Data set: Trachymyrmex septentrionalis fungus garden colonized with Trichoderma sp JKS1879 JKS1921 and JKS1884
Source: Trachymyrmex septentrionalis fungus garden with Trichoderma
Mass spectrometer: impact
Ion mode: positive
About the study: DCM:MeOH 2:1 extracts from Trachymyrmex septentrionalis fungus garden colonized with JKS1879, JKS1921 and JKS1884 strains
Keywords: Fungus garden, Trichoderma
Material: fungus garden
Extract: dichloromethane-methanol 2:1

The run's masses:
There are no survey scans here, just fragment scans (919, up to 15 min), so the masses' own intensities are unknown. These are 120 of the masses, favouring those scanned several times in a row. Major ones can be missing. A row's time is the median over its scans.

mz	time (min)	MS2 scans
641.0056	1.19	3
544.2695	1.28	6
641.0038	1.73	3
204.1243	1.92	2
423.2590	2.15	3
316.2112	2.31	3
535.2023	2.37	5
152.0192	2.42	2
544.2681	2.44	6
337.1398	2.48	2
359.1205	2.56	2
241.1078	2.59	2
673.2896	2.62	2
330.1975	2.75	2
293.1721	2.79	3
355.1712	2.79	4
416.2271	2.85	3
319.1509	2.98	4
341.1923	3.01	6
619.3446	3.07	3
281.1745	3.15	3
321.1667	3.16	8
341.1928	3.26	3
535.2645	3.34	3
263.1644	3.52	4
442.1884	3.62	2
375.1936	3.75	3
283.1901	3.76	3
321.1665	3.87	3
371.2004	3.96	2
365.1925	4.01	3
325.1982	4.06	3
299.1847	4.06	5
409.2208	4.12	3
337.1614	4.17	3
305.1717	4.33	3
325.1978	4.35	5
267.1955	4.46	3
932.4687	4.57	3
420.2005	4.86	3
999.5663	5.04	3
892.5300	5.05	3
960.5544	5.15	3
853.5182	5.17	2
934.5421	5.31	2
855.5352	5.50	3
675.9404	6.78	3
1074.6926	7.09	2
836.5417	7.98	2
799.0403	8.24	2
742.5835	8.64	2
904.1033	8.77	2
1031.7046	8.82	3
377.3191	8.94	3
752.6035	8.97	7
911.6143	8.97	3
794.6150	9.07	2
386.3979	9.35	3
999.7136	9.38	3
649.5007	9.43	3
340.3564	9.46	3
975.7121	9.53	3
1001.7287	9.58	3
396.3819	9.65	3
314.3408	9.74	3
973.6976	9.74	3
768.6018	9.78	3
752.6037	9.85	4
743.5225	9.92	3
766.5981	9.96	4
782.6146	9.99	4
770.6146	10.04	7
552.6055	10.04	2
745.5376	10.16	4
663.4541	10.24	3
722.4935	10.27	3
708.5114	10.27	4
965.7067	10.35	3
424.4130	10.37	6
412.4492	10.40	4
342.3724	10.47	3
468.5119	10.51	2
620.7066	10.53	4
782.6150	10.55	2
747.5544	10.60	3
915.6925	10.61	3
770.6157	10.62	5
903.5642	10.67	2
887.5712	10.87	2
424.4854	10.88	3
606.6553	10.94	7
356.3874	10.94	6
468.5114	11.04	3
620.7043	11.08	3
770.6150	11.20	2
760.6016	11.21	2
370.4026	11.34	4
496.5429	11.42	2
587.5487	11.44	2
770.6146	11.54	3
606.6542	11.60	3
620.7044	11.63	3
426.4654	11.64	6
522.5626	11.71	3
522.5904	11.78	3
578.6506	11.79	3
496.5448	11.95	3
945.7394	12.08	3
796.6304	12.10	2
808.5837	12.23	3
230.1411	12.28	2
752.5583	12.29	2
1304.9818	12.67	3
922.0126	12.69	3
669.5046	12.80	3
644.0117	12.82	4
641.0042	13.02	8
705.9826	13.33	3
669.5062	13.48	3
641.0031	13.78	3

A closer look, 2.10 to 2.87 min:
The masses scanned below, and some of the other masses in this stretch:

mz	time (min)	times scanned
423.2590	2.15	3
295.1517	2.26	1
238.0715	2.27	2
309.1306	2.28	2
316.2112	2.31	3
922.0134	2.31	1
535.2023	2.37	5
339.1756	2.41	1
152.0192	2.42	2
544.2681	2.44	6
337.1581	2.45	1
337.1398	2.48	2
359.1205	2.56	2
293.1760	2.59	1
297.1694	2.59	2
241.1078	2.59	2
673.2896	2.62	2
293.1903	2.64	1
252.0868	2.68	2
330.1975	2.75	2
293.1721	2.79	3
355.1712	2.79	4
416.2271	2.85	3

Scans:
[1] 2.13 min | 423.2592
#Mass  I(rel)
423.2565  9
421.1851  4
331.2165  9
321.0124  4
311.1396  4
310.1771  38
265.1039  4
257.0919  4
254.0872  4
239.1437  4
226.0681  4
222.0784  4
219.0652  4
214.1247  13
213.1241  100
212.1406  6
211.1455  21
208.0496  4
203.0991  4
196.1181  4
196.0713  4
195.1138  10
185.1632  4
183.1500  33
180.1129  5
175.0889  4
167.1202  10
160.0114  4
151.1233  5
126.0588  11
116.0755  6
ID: C21H35N4O5+; most likely C21H34N4O5 as [M+H]+. No structure assigned. Estimated probability 0.96. Class: Polypeptides.
Assigned peaks:
- m/z 151.1233 C9H15N2+
- m/z 175.0889 C10H11N2O+
- m/z 180.1129 C9H14N3O+
- m/z 183.1500 C10H19N2O+
- m/z 195.1138 C10H15N2O2+
- m/z 211.1455 C11H19N2O2+
- m/z 212.1406 C10H18N3O2+
- m/z 213.1241 C10H17N2O3+
- m/z 310.1771 C15H24N3O4+ loss of C6H11NO
Chance of each structure for C21H34N4O5 [M+H]+:
- CC(C)CC(N)C(=O)N1CCCC1C(=O)N1CCCC1C(=O)N1CCCC1C(=O)O (in silico): 0.10
- CCC(C)C(N)C(=O)N1CCCC1C(=O)N1CCCC1C(=O)N1CCCC1C(=O)O (in silico): 0.09
- something else: 0.81

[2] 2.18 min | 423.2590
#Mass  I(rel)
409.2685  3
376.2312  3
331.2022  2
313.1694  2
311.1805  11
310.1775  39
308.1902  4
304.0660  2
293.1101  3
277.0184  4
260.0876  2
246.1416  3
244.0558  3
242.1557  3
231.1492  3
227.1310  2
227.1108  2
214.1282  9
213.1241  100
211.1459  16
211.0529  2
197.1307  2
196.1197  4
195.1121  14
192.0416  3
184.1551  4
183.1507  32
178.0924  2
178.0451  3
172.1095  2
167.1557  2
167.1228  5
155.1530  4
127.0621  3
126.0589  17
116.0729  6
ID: C21H35N4O5+; most likely C21H34N4O5 as [M+H]+. No structure assigned. Estimated probability 0.94. Class: Polypeptides.
Assigned peaks:
- m/z 183.1507 C10H19N2O+
- m/z 196.1197 C7H18NO5+
- m/z 211.1459 C11H19N2O2+
- m/z 213.1241 C10H17N2O3+
- m/z 310.1775 C15H24N3O4+ loss of C6H11NO
Chance of each structure for C21H34N4O5 [M+H]+:
- CC(C)CC(N)C(=O)N1CCCC1C(=O)N1CCCC1C(=O)N1CCCC1C(=O)O (in silico): 0.12
- CCC(C)C(N)C(=O)N1CCCC1C(=O)N1CCCC1C(=O)N1CCCC1C(=O)O (in silico): 0.09
- something else: 0.79

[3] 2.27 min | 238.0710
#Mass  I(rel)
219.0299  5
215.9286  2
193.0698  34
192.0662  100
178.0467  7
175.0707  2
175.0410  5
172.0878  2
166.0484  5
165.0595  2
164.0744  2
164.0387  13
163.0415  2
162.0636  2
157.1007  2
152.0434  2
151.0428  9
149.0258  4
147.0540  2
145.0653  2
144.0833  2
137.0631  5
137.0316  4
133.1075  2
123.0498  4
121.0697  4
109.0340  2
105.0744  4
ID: C11H12NO5+; most likely C11H11NO5 as [M+H]+. No structure assigned. A better scan would help confirm this. Estimated probability 0.90.
Assigned peaks:
- m/z 175.0410 C10H7O3+ loss of CH5NO2
- m/z 192.0662 C10H10NO3+ loss of CH2O2

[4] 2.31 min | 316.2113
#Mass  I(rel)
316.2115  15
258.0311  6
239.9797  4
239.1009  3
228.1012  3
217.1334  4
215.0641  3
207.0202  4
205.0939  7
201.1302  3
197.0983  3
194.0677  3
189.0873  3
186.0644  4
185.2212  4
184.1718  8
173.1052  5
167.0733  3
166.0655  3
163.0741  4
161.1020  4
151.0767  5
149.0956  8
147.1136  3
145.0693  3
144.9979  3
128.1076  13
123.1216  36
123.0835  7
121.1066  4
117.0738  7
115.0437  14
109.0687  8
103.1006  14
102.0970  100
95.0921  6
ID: Ion formula probably C16H30NO5+. A better scan would help confirm this. Much of the strong signal is not assigned to this ion.

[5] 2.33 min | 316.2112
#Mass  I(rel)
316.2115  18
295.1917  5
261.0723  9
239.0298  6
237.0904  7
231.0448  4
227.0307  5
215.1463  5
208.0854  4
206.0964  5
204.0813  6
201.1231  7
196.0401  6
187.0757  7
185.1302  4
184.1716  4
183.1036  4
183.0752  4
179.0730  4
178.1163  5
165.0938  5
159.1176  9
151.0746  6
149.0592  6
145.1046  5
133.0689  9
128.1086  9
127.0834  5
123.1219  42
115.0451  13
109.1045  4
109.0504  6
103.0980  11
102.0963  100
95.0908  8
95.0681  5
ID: Ion formula probably C16H30NO5+. A better scan would help confirm this. Much of the strong signal is not assigned to this ion.

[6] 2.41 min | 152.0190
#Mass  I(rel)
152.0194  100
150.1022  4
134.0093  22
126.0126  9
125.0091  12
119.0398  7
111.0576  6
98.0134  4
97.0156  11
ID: Reads as metal adduct ion. Estimated probability 0.53.

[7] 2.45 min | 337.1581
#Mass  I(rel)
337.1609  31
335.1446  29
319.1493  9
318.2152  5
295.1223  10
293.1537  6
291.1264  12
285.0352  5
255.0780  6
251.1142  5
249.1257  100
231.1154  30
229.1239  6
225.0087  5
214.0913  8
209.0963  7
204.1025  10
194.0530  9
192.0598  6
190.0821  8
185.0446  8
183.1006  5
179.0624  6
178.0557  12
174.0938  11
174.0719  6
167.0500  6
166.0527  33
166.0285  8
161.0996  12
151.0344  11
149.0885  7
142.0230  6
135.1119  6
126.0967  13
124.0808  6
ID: Candidate ion formulas, none certain: C17H25N2O3S+, score 0.23.

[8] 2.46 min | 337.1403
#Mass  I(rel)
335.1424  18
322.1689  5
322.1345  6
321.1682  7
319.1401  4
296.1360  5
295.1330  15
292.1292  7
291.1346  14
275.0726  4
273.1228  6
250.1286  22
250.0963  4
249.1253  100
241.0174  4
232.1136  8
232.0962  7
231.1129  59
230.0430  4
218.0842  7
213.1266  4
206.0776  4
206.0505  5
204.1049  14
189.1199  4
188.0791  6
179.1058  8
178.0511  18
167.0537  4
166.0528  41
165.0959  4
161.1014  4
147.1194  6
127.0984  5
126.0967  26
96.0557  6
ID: C16H21N2O6+; most likely C16H20N2O6 as [M+H]+. No structure assigned. Estimated probability 0.82. Class: Carboxylic acids and derivatives.
Assigned peaks:
- m/z 166.0528 C11H6N2+•
- m/z 178.0511 C9H8NO3+ loss of C7H13NO3
- m/z 231.1129 C13H15N2O2+ loss of C3H6O4
- m/z 249.1253 C13H17N2O3+ loss of C3H4O3
- m/z 291.1346 C15H19N2O4+ loss of CH2O2

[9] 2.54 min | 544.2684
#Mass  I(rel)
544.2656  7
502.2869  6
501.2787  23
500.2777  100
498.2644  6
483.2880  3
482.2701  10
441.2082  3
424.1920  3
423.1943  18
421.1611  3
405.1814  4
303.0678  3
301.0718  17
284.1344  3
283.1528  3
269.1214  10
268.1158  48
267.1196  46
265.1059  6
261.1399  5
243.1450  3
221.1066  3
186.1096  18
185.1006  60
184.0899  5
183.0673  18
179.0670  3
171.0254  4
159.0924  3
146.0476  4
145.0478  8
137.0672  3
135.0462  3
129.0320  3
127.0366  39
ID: Candidate ion formulas, none certain: C25H42N3O8S+, score 0.10.

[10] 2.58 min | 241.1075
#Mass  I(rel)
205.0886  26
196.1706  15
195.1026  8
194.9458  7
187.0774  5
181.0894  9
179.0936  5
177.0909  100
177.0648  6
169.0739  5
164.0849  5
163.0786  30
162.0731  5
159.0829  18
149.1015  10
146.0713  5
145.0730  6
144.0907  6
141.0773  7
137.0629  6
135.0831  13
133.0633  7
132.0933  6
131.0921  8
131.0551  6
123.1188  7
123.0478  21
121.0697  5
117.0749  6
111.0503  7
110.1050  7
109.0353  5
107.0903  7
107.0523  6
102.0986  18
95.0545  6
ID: Ion formula probably C12H17O5+. Estimated probability 0.81.
Assigned peaks:
- m/z 177.0909 C11H13O2+ loss of CH2O2 + H2O
- m/z 187.0774 C12H11O2+ loss of 3 H2O
- m/z 195.1026 C11H15O3+ loss of CH2O2
- m/z 205.0886 C12H13O3+ loss of 2 H2O

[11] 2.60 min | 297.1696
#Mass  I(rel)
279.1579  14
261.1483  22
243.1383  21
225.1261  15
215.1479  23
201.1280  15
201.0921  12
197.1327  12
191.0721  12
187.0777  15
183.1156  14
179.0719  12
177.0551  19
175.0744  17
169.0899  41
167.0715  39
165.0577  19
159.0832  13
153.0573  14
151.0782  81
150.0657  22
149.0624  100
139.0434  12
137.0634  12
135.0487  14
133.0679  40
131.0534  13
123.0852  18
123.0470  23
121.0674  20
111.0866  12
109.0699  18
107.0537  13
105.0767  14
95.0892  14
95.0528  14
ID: Mass differences fit 3 H2O to 243.1383.

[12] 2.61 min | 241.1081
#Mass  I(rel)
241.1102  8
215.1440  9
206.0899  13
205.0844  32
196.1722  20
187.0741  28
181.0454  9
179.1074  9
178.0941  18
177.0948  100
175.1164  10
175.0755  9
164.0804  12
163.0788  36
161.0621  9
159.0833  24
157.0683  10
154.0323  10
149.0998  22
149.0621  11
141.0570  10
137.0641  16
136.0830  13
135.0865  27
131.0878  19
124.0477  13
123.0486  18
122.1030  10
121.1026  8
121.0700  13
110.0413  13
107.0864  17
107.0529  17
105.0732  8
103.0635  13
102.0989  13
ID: Ion formula probably C12H17O5+. A better scan would help confirm this. Much of the strong signal is not assigned to this ion.

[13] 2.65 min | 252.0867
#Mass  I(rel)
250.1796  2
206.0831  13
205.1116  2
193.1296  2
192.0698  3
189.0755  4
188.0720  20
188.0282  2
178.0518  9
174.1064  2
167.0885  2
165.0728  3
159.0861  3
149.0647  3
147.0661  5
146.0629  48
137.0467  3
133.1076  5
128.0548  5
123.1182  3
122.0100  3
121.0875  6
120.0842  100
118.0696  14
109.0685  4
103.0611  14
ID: Ion formula probably C12H14NO5+. A better scan would help confirm this. Much of the strong signal is not assigned to this ion.

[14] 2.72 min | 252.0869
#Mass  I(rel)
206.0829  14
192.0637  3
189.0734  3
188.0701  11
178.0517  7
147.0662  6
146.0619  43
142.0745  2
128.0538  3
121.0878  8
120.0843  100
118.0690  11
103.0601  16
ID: Ion formula probably C12H14NO5+. A better scan would help confirm this. Much of the strong signal is not assigned to this ion.

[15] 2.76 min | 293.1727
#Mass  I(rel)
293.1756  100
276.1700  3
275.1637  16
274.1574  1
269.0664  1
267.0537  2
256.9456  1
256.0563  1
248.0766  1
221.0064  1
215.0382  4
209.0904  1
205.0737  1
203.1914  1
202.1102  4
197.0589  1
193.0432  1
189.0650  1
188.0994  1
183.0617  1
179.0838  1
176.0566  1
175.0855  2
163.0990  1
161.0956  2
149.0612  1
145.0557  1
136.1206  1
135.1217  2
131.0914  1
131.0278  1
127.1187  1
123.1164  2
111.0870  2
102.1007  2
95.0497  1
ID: C15H26NaO4+; most likely C15H26O4 as [M+Na]+. No structure assigned. A better scan would help confirm this. Estimated probability 0.73.
Assigned peaks:
- m/z 95.0497 C6H7O+ loss of C9H19NaO3
- m/z 123.1164 C9H15+ loss of C6H11NaO4
- m/z 149.0612 C9H9O2+
- m/z 161.0956 C9H14NaO+ loss of C6H12O3
- m/z 275.1637 C15H24NaO3+ loss of H2O
- m/z 293.1756 C15H26NaO4+ precursor

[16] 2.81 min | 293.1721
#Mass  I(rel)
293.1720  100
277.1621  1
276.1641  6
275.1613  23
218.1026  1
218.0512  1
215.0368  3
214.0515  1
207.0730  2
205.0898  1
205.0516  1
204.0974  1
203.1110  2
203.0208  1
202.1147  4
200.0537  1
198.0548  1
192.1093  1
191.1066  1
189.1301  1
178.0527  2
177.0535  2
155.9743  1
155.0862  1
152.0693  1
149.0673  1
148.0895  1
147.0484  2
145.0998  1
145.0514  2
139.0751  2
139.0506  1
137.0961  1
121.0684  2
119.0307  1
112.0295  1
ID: Ion formula probably C15H26NaO4+. Estimated probability 0.57.
Assigned peaks:
- m/z 137.0961 C9H13O+ loss of C6H13NaO3
- m/z 139.0751 C8H11O2+ loss of C7H15NaO2
- m/z 145.0514 C6H9O4+ loss of C9H17Na
- m/z 155.0862 C12H11+
- m/z 177.0535 C8H10NaO3+ loss of C7H16O
- m/z 275.1613 C15H24NaO3+ loss of H2O
- m/z 293.1720 C15H26NaO4+ precursor

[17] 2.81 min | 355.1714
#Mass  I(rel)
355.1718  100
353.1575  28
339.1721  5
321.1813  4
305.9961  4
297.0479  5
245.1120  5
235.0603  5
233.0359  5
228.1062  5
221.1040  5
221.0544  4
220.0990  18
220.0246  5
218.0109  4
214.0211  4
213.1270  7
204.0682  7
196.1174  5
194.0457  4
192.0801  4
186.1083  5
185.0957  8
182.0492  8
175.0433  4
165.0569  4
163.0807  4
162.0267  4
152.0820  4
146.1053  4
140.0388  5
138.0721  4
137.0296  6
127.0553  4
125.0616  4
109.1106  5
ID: By mass alone: 127.0553 C10H7+, 125.0616 C7H9O2+.

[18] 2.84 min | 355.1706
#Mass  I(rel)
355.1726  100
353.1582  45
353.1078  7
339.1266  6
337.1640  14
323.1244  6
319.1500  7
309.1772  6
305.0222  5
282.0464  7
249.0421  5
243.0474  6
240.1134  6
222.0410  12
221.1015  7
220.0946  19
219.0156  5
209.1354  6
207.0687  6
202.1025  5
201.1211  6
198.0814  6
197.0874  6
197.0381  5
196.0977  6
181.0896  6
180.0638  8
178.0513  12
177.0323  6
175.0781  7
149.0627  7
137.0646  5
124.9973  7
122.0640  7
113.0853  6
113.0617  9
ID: Mass differences fit H2O to 337.1640, 2 H2O to 319.1500.

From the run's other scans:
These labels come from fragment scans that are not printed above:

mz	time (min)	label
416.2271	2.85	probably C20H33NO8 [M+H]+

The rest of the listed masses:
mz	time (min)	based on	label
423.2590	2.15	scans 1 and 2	probably C21H34N4O5 [M+H]+
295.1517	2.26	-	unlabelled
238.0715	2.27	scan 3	probably C11H11NO5 [M+H]+
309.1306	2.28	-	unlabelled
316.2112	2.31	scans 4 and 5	tentatively C16H30NO5+ (the spectrum may be mixed)
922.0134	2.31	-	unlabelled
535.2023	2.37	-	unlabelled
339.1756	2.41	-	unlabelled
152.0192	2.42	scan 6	probably a metal adduct ion
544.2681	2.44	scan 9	unlabelled
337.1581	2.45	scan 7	unlabelled
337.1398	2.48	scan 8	probably C16H20N2O6 [M+H]+
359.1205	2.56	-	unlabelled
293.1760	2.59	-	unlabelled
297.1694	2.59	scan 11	unlabelled
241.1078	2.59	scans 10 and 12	tentatively C12H17O5+
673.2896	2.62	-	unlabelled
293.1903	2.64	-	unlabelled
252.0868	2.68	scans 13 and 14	tentatively C12H14NO5+ (the spectrum may be mixed)
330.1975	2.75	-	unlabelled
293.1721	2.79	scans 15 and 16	probably C15H26O4 [M+Na]+
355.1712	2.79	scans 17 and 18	unlabelled